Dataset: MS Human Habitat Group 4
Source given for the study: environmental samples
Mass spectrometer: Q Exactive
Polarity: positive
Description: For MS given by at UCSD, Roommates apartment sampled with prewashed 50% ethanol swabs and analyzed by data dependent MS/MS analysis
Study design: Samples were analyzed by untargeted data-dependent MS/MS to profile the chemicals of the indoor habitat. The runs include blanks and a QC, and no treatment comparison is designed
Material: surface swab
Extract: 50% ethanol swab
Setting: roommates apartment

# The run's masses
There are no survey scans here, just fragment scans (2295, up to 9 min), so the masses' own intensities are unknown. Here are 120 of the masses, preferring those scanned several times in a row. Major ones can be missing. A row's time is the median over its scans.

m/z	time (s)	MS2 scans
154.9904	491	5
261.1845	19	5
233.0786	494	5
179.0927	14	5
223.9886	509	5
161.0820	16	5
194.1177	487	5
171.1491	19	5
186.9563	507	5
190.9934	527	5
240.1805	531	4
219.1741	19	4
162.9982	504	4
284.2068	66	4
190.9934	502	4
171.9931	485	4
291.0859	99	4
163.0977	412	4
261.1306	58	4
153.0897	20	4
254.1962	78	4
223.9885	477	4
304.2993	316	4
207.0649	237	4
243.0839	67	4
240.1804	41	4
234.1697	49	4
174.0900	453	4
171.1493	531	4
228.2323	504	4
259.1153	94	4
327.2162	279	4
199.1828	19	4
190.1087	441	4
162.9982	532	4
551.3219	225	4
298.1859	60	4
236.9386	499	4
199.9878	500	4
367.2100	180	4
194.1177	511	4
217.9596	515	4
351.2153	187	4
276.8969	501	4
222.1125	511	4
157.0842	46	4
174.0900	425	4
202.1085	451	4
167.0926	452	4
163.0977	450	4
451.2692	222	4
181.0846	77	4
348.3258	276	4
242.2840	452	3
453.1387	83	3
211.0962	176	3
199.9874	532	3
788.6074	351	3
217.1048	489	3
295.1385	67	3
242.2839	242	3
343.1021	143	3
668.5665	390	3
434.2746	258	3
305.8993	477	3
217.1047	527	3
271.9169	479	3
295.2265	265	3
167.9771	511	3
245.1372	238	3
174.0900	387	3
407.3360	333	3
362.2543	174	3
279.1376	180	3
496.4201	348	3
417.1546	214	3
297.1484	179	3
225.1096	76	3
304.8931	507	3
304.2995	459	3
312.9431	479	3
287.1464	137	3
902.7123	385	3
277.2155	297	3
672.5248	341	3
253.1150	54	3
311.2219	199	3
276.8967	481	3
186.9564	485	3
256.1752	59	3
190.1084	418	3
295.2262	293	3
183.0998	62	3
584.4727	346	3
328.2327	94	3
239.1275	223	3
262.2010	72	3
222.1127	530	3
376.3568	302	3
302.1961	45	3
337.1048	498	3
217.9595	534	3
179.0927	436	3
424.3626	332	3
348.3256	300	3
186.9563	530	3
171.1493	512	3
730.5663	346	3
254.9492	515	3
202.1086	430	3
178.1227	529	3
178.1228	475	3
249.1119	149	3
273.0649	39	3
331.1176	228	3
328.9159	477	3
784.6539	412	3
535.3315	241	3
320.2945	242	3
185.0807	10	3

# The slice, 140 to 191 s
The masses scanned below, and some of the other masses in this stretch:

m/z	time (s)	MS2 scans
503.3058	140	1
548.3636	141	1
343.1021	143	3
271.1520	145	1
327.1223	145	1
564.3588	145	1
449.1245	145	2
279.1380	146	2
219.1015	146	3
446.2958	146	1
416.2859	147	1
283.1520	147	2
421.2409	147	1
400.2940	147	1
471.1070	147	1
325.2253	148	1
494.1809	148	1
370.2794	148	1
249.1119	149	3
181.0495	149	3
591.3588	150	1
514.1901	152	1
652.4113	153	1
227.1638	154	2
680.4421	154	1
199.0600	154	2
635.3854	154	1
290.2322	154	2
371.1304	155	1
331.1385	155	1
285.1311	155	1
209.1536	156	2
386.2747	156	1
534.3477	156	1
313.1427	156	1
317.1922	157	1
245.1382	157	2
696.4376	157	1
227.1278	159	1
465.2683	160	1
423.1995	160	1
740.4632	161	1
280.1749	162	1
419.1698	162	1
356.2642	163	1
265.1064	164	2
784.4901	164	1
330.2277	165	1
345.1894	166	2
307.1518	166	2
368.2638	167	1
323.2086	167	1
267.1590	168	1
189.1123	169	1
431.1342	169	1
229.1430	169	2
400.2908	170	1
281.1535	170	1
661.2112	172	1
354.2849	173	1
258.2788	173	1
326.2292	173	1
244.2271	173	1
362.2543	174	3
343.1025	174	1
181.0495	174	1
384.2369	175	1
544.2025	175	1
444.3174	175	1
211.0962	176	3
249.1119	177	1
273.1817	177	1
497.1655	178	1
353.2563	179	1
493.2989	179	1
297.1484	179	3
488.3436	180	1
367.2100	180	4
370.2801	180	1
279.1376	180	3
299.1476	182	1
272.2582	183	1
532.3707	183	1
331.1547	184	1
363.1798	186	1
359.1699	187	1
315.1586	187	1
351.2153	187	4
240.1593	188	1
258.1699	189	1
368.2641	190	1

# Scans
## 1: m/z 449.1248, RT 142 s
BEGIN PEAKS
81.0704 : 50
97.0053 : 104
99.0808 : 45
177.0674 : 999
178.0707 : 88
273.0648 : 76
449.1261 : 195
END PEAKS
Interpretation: Tentatively CCC1(COP(C)(=O)OCC2(CC)COP(C)(=O)OC2)COP(C)(=O)OC1 (C15H31O9P3, [M+H]+). Estimated probability 0.68. Likely class: Organic phosphonic acids and derivatives.
Ranked candidates for C15H31O9P3 [M+H]+: CCC1(COP(C)(=O)OCC2(CC)COP(C)(=O)OC2)COP(C)(=O)OC1, p=0.68; something else, p=0.32
Peaks: 81.0704 = C6H9+; 97.0053 = CH6O3P+; 99.0808 = C6H11O+; 177.0674 = C7H14O3P+; 273.0648 = C8H19O6P2+; 449.1261 = C15H32O9P3+ precursor

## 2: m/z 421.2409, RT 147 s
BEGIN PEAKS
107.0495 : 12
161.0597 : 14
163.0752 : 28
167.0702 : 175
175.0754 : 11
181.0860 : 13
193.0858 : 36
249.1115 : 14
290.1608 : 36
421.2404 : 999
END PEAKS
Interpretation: Ion C18H38NaO9+, likely [M+Na]+ of C18H38O9; structure open. Estimated probability 0.91. Likely class: Organooxygen compounds. Another ion of the same compound would help confirm this.
Peaks: 107.0495 = C7H7O+; 161.0597 = C10H9O2+; 163.0752 = C10H11O2+; 167.0702 = C9H11O3+; 175.0754 = C11H11O2+; 181.0860 = C10H13O3+; 193.0858 = C11H13O3+; 421.2404 = C18H38NaO9+ precursor

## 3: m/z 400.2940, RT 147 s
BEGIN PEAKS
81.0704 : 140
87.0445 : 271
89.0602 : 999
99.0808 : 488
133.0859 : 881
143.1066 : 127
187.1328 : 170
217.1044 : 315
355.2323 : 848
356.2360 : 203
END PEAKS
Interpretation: Fragments with one fitting formula: 99.0808 C6H11O+, 89.0602 C4H9O2+, 87.0445 C4H7O2+, 81.0704 C6H9+. No formula scored well. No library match.

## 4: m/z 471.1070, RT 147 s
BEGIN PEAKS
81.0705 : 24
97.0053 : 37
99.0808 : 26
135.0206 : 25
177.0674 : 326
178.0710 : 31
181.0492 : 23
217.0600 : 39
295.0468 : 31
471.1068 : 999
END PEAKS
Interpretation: Appears at about the same time as scan 1, and together they fit one molecule, C15H31O9P3, as [M+H]+ there and [M+Na]+ here. Tentatively CCC1(COP(C)(=O)OCC2(CC)COP(C)(=O)OC2)COP(C)(=O)OC1 (C15H31O9P3, [M+Na]+). Estimated probability 0.62. Likely class: Organic phosphonic acids and derivatives. Another ion of the same compound would help confirm this.
Peaks: 81.0705 = C6H9+; 99.0808 = C6H11O+; 181.0492 = C9H9O4+; 217.0600 = C7H15NaO4P+; 295.0468 = C8H18NaO6P2+; 471.1068 = C15H31NaO9P3+ precursor

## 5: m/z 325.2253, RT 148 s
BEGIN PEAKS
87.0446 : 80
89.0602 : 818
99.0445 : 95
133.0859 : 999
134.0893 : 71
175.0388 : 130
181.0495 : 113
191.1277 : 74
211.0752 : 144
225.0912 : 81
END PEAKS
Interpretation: Fragments with one fitting formula: 99.0445 C5H7O2+, 89.0602 C4H9O2+, 87.0446 C4H7O2+. No formula scored well. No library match.

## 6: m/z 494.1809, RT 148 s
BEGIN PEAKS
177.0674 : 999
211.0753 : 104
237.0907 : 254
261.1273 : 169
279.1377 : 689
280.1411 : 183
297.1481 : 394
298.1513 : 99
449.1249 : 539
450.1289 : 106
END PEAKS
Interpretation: Precursor loses C2H7N to 449.1249. No formula scored well. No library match.

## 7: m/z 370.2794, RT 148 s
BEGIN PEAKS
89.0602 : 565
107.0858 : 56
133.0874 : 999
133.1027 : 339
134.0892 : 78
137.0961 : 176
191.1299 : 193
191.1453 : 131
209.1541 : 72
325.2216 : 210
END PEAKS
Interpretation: Precursor loses C2H7N to 325.2216. Fragments with one fitting formula: 107.0858 C8H11+, 89.0602 C4H9O2+. No formula scored well. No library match.

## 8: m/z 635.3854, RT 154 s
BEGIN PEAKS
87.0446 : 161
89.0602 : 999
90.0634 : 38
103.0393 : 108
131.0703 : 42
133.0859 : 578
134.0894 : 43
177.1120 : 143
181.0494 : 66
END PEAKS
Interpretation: [M+H]+ of C28H58O15, probably HO-PEG14-OH, OCCOCCOCCOCCOCCOCCOCCOCCOCCOCCOCCOCCOCCOCCO. Estimated probability 0.83. Likely class: Organooxygen compounds.
Ranked candidates for C28H58O15 [M+H]+: HO-PEG14-OH, OCCOCCOCCOCCOCCOCCOCCOCCOCCOCCOCCOCCOCCOCCO, p=0.83; something else, p=0.17
Peaks: 87.0446 = C4H7O2+; 89.0602 = C4H9O2+ from *CCOCCO; 103.0393 = C4H7O3+; 131.0703 = C6H11O3+; 177.1120 = C8H17O4+ from *CCOCCOCCOCCO; 181.0494 = C9H9O4+

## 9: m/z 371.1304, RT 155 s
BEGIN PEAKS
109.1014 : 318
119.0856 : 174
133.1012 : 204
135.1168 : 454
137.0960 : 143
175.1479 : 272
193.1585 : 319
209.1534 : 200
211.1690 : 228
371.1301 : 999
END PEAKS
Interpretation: Ion formula probably C15H24NaO9+. Estimated probability 0.59.
Peaks: 109.1014 = C8H13+; 119.0856 = C9H11+; 135.1168 = C10H15+; 137.0960 = C9H13O+; 175.1479 = C13H19+; 209.1534 = C13H21O2+; 371.1301 = C15H24NaO9+ precursor

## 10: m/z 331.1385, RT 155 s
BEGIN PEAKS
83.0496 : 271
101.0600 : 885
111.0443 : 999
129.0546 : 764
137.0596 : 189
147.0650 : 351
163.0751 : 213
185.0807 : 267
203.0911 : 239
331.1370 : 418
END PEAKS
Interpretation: Ion formula probably C15H23O8+. Estimated probability 0.59.
Peaks: 83.0496 = C5H7O+; 101.0600 = C5H9O2+; 111.0443 = C6H7O2+; 129.0546 = C6H9O3+; 137.0596 = C8H9O2+; 147.0650 = C6H11O4+; 163.0751 = C10H11O2+; 185.0807 = C9H13O4+; 203.0911 = C9H15O5+; 331.1370 = C15H23O8+ precursor

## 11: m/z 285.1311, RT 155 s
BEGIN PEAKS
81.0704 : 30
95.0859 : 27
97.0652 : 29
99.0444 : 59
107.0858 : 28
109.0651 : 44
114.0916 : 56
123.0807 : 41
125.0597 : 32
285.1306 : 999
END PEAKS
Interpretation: Ion formula probably C12H22NaO6+. The call may need more than this one scan. Estimated probability 0.61.
Peaks: 81.0704 = C6H9+; 95.0859 = C7H11+; 97.0652 = C6H9O+; 99.0444 = C5H7O2+; 107.0858 = C8H11+; 109.0651 = C7H9O+; 123.0807 = C8H11O+; 125.0597 = C7H9O2+; 285.1306 = C12H22NaO6+ precursor

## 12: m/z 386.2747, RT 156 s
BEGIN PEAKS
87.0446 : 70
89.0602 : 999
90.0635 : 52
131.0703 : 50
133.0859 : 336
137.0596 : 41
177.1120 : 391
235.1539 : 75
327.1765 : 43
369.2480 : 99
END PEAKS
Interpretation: Ion C17H40NO8+, likely [M+NH4]+ of C17H36O8; structure open. Estimated probability 0.97. Likely class: Organooxygen compounds.
Ranked candidates for C17H36O8 [M+NH4]+: CC(O)COC(C)COC(C)COCCOCCOCCOCCO (in silico), p=0.07; CC(CO)OCC(C)OCC(C)OCCOCCOCCOCCO (in silico), p=0.06; something else, p=0.87
Peaks: 87.0446 = C4H7O2+; 89.0602 = C4H9O2+; 131.0703 = C6H11O3+; 137.0596 = C8H9O2+; 177.1120 = C8H17O4+; 369.2480 = C17H37O8+

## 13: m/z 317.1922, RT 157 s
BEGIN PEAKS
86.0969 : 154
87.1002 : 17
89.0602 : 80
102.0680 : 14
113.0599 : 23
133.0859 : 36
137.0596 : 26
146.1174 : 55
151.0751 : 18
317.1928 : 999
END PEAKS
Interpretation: Fragments with one fitting formula: 113.0599 C6H9O2+, 89.0602 C4H9O2+, 86.0969 C5H12N+. No formula scored well. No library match.

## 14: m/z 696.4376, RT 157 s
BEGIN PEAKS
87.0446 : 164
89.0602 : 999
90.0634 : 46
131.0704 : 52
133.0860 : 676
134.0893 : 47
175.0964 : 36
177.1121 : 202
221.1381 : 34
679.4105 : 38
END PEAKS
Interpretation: [M+NH4]+ of C30H62O16, probably HO-PEG15-OH, OCCOCCOCCOCCOCCOCCOCCOCCOCCOCCOCCOCCOCCOCCOCCO. Estimated probability 0.89. Likely class: Organooxygen compounds.
Ranked candidates for C30H62O16 [M+NH4]+: HO-PEG15-OH, OCCOCCOCCOCCOCCOCCOCCOCCOCCOCCOCCOCCOCCOCCOCCO, p=0.89; something else, p=0.11
Peaks: 87.0446 = C4H7O2+; 89.0602 = C4H9O2+ from *CCOCCO; 131.0704 = C6H11O3+; 177.1121 = C8H17O4+ from *CCOCCOCCOCCO

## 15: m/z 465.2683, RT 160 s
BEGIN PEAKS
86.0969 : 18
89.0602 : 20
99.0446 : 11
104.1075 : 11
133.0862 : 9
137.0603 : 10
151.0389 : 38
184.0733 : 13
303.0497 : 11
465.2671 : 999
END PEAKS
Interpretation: Fragments with one fitting formula: 104.1075 C5H14NO+, 99.0446 C5H7O2+, 89.0602 C4H9O2+, 86.0969 C5H12N+. No formula scored well. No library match.

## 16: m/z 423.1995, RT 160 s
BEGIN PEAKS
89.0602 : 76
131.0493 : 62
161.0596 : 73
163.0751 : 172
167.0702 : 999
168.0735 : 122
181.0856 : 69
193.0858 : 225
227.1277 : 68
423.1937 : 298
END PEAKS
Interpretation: Tentatively 5,5'-Dimethoxysecoisolariciresinol, COc1cc(CC(CO)C(CO)Cc2cc(OC)c(O)c(OC)c2)cc(OC)c1O (C22H30O8, [M+H]+). Estimated probability 0.53. Likely class: Dibenzylbutane lignans.
Ranked candidates for C22H30O8 [M+H]+: 5,5'-Dimethoxysecoisolariciresinol, COc1cc(CC(CO)C(CO)Cc2cc(OC)c(O)c(OC)c2)cc(OC)c1O, p=0.53; COc1cc(CC(O)C(O)CC(O)CCc2cc(OC)c(O)c(OC)c2)ccc1O, p=0.04; something else, p=0.43
Peaks: 89.0602 = C4H9O2+; 131.0493 = C9H7O+; 161.0596 = C10H9O2+; 163.0751 = C10H11O2+; 167.0702 = C9H11O3+; 181.0856 = C10H13O3+; 193.0858 = C11H13O3+; 227.1277 = C12H19O4+

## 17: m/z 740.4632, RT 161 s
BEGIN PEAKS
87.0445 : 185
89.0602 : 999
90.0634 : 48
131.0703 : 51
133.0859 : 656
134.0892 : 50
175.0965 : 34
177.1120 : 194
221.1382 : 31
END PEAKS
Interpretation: [M+NH4]+ of C32H66O17, probably HO-PEG16-OH, OCCOCCOCCOCCOCCOCCOCCOCCOCCOCCOCCOCCOCCOCCOCCOCCO. Estimated probability 0.84. Likely class: Organooxygen compounds.
Ranked candidates for C32H66O17 [M+NH4]+: HO-PEG16-OH, OCCOCCOCCOCCOCCOCCOCCOCCOCCOCCOCCOCCOCCOCCOCCOCCO, p=0.84; something else, p=0.16
Peaks: 87.0445 = C4H7O2+; 89.0602 = C4H9O2+ from *CCOCCO; 131.0703 = C6H11O3+; 177.1120 = C8H17O4+ from *CCOCCOCCOCCO

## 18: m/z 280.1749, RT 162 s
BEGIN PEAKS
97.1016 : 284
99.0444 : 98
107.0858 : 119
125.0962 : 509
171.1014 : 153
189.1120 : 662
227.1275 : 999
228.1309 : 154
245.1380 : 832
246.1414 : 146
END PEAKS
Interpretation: Ion C12H26NO6+, likely [M+NH4]+ of C12H22O6; structure open. Estimated probability 0.98.
Peaks: 97.1016 = C7H13+; 99.0444 = C5H7O2+; 107.0858 = C8H11+; 125.0962 = C8H13O+; 171.1014 = C9H15O3+; 189.1120 = C9H17O4+; 227.1275 = C12H19O4+; 245.1380 = C12H21O5+

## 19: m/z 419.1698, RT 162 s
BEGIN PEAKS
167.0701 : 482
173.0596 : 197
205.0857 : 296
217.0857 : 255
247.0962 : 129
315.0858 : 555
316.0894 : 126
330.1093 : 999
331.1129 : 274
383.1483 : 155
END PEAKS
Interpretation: Likely syringaresinol, COc1cc(C2OCC3C(c4cc(OC)c(O)c(OC)c4)OCC23)cc(OC)c1O or a close isomer (C22H26O8, [M+H]+). Estimated probability 0.80.
Ranked candidates for C22H26O8 [M+H]+: syringaresinol, COc1cc(C2OCC3C(c4cc(OC)c(O)c(OC)c4)OCC23)cc(OC)c1O, p=0.40; something else, p=0.60
Peaks: 167.0701 = C9H11O3+; 173.0596 = C11H9O2+; 205.0857 = C12H13O3+; 217.0857 = C13H13O3+; 247.0962 = C14H15O4+; 315.0858 = C17H15O6+; 330.1093 = C18H18O6+•; 383.1483 = C22H23O6+

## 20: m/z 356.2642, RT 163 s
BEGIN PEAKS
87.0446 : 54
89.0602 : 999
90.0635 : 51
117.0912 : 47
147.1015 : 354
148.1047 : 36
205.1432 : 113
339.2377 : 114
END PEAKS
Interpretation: Ion C16H38NO7+, likely [M+NH4]+ of C16H34O7; structure open. Estimated probability 0.98. Likely class: Organooxygen compounds.
Peaks: 87.0446 = C4H7O2+; 89.0602 = C4H9O2+; 117.0912 = C6H13O2+; 147.1015 = C7H15O3+; 339.2377 = C16H35O7+

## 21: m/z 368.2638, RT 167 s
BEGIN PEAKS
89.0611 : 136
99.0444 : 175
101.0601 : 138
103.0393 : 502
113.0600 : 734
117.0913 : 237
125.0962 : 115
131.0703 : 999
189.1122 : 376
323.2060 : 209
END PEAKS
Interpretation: Ion formula probably C17H38NO7+. Estimated probability 0.57.
Ranked candidates for C17H34O7 [M+NH4]+: CCC(C)COCCOCCOCCOCCOCCC(=O)OC, p=0.04; CCCCCOCCOCCOCCOCCOCCC(=O)OC, p=0.04; CC(=O)OCCOCCOCCOCCOCCOCCC(C)C, p=0.03; something else, p=0.89
Peaks: 99.0444 = C5H7O2+; 101.0601 = C5H9O2+; 103.0393 = C4H7O3+; 113.0600 = C6H9O2+; 117.0913 = C6H13O2+; 125.0962 = C8H13O+; 131.0703 = C6H11O3+; 189.1122 = C9H17O4+; 323.2060 = C15H31O7+

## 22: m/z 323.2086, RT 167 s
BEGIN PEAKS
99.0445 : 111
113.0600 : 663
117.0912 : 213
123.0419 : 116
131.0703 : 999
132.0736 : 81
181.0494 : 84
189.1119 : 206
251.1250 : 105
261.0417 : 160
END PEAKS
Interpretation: Fragments with one fitting formula: 117.0912 C6H13O2+, 113.0600 C6H9O2+, 99.0445 C5H7O2+. No formula scored well. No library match.

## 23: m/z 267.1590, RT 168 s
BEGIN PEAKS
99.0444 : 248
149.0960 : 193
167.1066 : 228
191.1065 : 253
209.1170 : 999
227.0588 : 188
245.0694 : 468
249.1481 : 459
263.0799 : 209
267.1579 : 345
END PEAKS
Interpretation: The ion is C15H23O4+. Estimated probability 1.00.
Peaks: 99.0444 = C5H7O2+; 149.0960 = C10H13O+; 167.1066 = C10H15O2+; 191.1065 = C12H15O2+; 209.1170 = C12H17O3+; 249.1481 = C15H21O3+; 267.1579 = C15H23O4+ precursor

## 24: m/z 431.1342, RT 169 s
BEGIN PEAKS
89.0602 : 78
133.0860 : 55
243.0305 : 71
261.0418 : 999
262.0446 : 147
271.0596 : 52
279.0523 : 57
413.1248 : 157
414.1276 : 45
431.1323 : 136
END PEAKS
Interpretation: Precursor loses H2O to 413.1248. Fragments with one fitting formula: 89.0602 C4H9O2+. Formula candidates: C20H25ClN2NaO5+, score 0.11. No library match.

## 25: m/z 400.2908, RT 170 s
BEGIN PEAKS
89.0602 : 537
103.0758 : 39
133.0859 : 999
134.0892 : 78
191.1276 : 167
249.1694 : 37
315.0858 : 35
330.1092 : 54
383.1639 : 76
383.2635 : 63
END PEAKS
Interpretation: Ion C18H42NO8+, likely [M+NH4]+ of C18H38O8; structure open. Estimated probability 0.96. Likely class: Organooxygen compounds.
Ranked candidates for C18H38O8 [M+NH4]+: CC(O)COC(C)COC(C)COC(C)COCCOCCOCCO (in silico), p=0.07; CC(CO)OCC(C)OCC(C)OCC(C)OCCOCCOCCO (in silico), p=0.06; something else, p=0.87
Peaks: 89.0602 = C4H9O2+; 191.1276 = C9H19O4+; 383.2635 = C18H39O8+

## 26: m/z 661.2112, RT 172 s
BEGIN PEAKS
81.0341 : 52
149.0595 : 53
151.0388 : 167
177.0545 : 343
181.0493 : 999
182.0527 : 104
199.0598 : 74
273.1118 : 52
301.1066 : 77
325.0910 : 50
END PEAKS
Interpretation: The ion is C32H37O15+. Estimated probability 0.98.
Peaks: 81.0341 = C5H5O+; 149.0595 = C9H9O2+; 151.0388 = C8H7O3+; 177.0545 = C10H9O3+; 181.0493 = C9H9O4+; 199.0598 = C9H11O5+; 273.1118 = C16H17O4+; 301.1066 = C17H17O5+; 325.0910 = C15H17O8+

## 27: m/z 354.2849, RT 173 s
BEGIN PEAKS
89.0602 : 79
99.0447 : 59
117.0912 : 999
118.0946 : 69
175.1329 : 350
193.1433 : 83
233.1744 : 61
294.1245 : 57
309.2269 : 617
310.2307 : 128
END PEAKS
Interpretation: Ion C17H40NO6+, likely [M+NH4]+ of C17H36O6; structure open. Estimated probability 0.92.
Ranked candidates for C17H36O6 [M+NH4]+: CCOCC(C)OCC(C)OCC(C)OCC(C)OCC(C)O, p=0.17; CCOC(C)COC(C)COC(C)COC(C)COC(C)CO, p=0.05; something else, p=0.78
Peaks: 89.0602 = C4H9O2+; 99.0447 = C5H7O2+; 117.0912 = C6H13O2+; 175.1329 = C9H19O3+; 193.1433 = C9H21O4+; 309.2269 = C15H33O6+

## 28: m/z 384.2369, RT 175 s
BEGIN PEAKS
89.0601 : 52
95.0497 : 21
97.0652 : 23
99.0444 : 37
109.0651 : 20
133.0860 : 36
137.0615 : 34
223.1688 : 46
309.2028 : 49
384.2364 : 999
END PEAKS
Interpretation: The ion is C20H34NO6+. Estimated probability 0.96.
Peaks: 89.0601 = C4H9O2+; 95.0497 = C6H7O+; 97.0652 = C6H9O+; 99.0444 = C5H7O2+; 109.0651 = C7H9O+; 223.1688 = C14H23O2+; 384.2364 = C20H34NO6+ precursor

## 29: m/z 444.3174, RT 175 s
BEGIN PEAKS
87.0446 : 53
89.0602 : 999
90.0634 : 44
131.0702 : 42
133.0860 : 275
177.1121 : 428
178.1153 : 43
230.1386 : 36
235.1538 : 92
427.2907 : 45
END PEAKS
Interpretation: Ion C20H46NO9+, likely [M+NH4]+ of C20H42O9; structure open. Estimated probability 0.98. Likely class: Organooxygen compounds.
Ranked candidates for C20H42O9 [M+NH4]+: CC(O)COC(C)COC(C)COC(C)COCCOCCOCCOCCO (in silico), p=0.12; CC(CO)OCC(C)OCC(C)OCC(C)OCCOCCOCCOCCO (in silico), p=0.09; something else, p=0.79
Peaks: 87.0446 = C4H7O2+; 89.0602 = C4H9O2+; 131.0702 = C6H11O3+; 177.1121 = C8H17O4+; 235.1538 = C11H23O5+; 427.2907 = C20H43O9+

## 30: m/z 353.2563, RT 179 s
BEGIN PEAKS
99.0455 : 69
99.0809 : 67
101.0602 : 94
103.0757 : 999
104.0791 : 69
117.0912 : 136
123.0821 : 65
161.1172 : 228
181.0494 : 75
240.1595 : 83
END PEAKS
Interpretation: Fragments with one fitting formula: 117.0912 C6H13O2+, 103.0757 C5H11O2+, 101.0602 C5H9O2+, 99.0809 C6H11O+. No formula scored well. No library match.

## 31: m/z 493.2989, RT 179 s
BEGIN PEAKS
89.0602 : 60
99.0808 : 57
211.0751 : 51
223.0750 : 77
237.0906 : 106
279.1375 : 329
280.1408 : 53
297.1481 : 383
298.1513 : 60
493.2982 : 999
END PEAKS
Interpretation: The ion is C22H46NaO10+. Another ion of the same compound would help confirm this.

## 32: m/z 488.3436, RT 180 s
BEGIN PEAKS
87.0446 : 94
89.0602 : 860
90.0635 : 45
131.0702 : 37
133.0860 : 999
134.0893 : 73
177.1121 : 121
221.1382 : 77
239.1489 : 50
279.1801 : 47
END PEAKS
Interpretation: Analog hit: undecaethylene glycol | OCCOCCOCCOCCOCCOCCOCCOCCOCCOCCOCCO | [M+NH4]+ | delta -31.9898 | -O2. (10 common, 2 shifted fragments) Ion C22H50NO10+, neutral C22H46O10. Suggests two oxygens fewer.
Peaks: 87.0446 = C4H7O2+; 89.0602 = C4H9O2+; 131.0702 = C6H11O3+; 177.1121 = C8H17O4+; 221.1382 = C10H21O5+; 239.1489 = C10H23O6+

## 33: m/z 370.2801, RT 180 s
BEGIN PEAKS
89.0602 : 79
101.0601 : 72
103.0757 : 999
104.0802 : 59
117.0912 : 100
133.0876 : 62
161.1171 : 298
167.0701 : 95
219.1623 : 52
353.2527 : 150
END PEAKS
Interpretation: Ion C17H40NO7+, likely [M+NH4]+ of C17H36O7; structure open. Estimated probability 0.90. Likely class: Organooxygen compounds.
Ranked candidates for C17H36O7 [M+NH4]+: CC(O)COC(C)COC(C)COC(C)COC(C)COCCO (in silico), p=0.07; OCCCOCCCOCCCOCCCOCCOCCCO (in silico), p=0.03; something else, p=0.90
Peaks: 89.0602 = C4H9O2+; 101.0601 = C5H9O2+; 103.0757 = C5H11O2+; 117.0912 = C6H13O2+; 161.1171 = C8H17O3+; 167.0701 = C9H11O3+; 353.2527 = C17H37O7+

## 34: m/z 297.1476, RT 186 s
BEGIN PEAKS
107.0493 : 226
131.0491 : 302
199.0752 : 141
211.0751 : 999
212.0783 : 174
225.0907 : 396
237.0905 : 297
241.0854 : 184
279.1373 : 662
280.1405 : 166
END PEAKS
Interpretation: The ion is C19H21O3+. Estimated probability 1.00.
Peaks: 107.0493 = C7H7O+; 131.0491 = C9H7O+; 199.0752 = C13H11O2+; 211.0751 = C14H11O2+; 225.0907 = C15H13O2+; 237.0905 = C16H13O2+; 241.0854 = C15H13O3+; 279.1373 = C19H19O2+

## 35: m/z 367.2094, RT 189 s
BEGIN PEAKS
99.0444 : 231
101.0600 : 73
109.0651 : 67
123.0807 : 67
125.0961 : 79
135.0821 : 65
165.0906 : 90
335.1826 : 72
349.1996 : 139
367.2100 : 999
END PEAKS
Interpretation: Ion C20H31O6+, likely [M+H]+ of C20H30O6; structure open. This scan alone may not settle the call. Estimated probability 0.73.
Peaks: 99.0444 = C5H7O2+; 101.0600 = C5H9O2+; 109.0651 = C7H9O+; 123.0807 = C8H11O+; 125.0961 = C8H13O+; 165.0906 = C10H13O2+; 349.1996 = C20H29O5+; 367.2100 = C20H31O6+ precursor

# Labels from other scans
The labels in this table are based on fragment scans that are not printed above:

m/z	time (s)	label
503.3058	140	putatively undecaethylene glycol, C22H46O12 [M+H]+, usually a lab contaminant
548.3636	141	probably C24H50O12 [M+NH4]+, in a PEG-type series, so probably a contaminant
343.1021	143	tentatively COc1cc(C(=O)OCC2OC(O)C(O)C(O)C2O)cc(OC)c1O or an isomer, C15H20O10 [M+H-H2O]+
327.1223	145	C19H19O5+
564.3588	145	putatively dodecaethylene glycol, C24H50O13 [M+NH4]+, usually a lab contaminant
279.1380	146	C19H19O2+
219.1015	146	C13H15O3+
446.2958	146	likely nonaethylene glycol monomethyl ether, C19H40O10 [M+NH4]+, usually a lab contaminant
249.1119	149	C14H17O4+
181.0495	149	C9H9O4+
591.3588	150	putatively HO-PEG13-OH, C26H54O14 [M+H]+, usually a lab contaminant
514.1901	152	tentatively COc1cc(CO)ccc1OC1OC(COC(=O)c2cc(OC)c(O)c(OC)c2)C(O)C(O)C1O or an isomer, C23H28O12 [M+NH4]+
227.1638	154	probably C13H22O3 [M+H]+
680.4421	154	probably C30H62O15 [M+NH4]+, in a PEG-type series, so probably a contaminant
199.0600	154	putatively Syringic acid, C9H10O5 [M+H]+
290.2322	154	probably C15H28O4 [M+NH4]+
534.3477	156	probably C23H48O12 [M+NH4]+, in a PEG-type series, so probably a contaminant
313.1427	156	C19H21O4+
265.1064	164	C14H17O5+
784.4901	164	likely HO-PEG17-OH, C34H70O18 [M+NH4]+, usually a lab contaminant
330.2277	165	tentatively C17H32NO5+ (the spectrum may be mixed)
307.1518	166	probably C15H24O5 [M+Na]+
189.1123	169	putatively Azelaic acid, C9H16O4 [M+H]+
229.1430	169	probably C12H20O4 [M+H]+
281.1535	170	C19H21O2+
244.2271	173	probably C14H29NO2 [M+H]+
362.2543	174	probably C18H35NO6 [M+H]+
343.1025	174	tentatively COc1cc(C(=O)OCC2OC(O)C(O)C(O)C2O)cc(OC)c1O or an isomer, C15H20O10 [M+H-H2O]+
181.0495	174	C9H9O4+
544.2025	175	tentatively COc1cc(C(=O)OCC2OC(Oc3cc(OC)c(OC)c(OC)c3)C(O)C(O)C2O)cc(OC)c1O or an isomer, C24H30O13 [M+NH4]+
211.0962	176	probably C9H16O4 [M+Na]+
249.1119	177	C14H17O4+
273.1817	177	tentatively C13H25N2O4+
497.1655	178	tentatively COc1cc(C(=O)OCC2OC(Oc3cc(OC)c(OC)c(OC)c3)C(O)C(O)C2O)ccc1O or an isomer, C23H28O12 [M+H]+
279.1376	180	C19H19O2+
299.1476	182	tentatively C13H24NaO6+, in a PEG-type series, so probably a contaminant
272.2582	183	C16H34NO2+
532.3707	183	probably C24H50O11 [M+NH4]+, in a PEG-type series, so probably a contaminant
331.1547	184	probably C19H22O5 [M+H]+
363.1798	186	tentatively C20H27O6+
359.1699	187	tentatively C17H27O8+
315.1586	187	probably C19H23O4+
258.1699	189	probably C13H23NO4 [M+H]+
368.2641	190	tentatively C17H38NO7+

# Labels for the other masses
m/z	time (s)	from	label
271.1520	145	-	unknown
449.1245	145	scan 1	tentatively CCC1(COP(C)(=O)OCC2(CC)COP(C)(=O)OC2)COP(C)(=O)OC1, C15H31O9P3 [M+H]+, usually a lab contaminant
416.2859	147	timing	probably [M+NH4]+ of the molecule that gives 421.2409 (C18H38O9)
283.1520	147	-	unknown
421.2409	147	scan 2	probably C18H38O9 [M+Na]+
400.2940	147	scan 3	unknown
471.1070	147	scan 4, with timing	probably [M+Na]+ of the molecule that gives 449.1245 (C15H31O9P3), usually a lab contaminant
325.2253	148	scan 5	unknown
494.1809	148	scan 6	unknown
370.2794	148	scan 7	unknown
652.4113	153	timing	probably [M+NH4]+ of the molecule that gives 635.3854 (likely HO-PEG14-OH), usually a lab contaminant
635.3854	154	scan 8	likely HO-PEG14-OH, C28H58O15 [M+H]+, usually a lab contaminant
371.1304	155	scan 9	tentatively C15H24NaO9+
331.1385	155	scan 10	tentatively C15H23O8+
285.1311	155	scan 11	tentatively C12H22NaO6+
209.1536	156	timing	probably [M+H-H2O]+ of the molecule that gives 227.1638 (C13H22O3)
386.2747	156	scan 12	probably C17H36O8 [M+NH4]+
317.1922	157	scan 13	unknown
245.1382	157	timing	probably [M+H-H2O]+ of the molecule that gives 280.1749 (C12H22O6)
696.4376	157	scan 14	likely HO-PEG15-OH, C30H62O16 [M+NH4]+, usually a lab contaminant
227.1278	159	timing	probably [M+H-2H2O]+ of the molecule that gives 280.1749 (C12H22O6)
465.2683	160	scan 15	unknown
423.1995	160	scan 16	tentatively 5,5'-Dimethoxysecoisolariciresinol, C22H30O8 [M+H]+
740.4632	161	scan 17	likely HO-PEG16-OH, C32H66O17 [M+NH4]+, usually a lab contaminant
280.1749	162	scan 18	probably C12H22O6 [M+NH4]+
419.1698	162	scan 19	likely syringaresinol or an isomer, C22H26O8 [M+H]+
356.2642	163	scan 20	probably C16H34O7 [M+NH4]+, in a PEG-type series, so probably a contaminant
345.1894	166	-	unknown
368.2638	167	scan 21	tentatively C17H38NO7+
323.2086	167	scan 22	unknown
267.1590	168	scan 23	C15H23O4+
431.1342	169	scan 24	unknown
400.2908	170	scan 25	probably C18H38O8 [M+NH4]+, in a PEG-type series, so probably a contaminant
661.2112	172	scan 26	C32H37O15+
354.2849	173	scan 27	probably C17H36O6 [M+NH4]+
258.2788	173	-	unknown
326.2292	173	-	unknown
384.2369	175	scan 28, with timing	C20H34NO6+, though it may just be [M+Na]+ of the molecule that gives 362.2543 (C18H35NO6)
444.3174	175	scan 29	probably C20H42O9 [M+NH4]+, in a PEG-type series, so probably a contaminant
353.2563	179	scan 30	unknown
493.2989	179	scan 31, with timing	probably [M+Na]+ of the molecule that gives 488.3436 (C22H46O10), in a PEG-type series, so probably a contaminant
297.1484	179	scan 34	C19H21O3+
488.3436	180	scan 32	probably C22H46O10 [M+NH4]+, in a PEG-type series, so probably a contaminant
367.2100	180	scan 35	probably C20H30O6 [M+H]+
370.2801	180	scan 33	probably C17H36O7 [M+NH4]+
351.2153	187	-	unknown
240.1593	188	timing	probably [M+H-H2O]+ of the molecule that gives 258.1699 (C13H23NO4)

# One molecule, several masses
- At 145 s, 2 masses probably come from one molecule, tentatively CCC1(COP(C)(=O)OCC2(CC)COP(C)(=O)OC2)COP(C)(=O)OC1 (C15H31O9P3), usually a lab contaminant: 449.1245 [M+H]+ and 471.1070 [M+Na]+.
- At 147 s, 2 masses probably come from one molecule, C18H38O9: 421.2409 [M+Na]+ and 416.2859 [M+NH4]+.
- At 154 s, 2 masses probably come from one molecule, C13H22O3: 227.1638 [M+H]+ and 209.1536 [M+H-H2O]+.
- At 154 s, 2 masses probably come from one molecule, likely HO-PEG14-OH (C28H58O15), usually a lab contaminant: 635.3854 [M+H]+ and 652.4113 [M+NH4]+.
- At 162 s, 3 masses probably come from one molecule, C12H22O6: 280.1749 [M+NH4]+, 245.1382 [M+H-H2O]+ and 227.1278 [M+H-2H2O]+.
- At 180 s, 2 masses probably come from one molecule, C22H46O10, in a PEG-type series, so probably a contaminant: 488.3436 [M+NH4]+ and 493.2989 [M+Na]+.
- At 189 s, 2 masses probably come from one molecule, C13H23NO4: 258.1699 [M+H]+ and 240.1593 [M+H-H2O]+.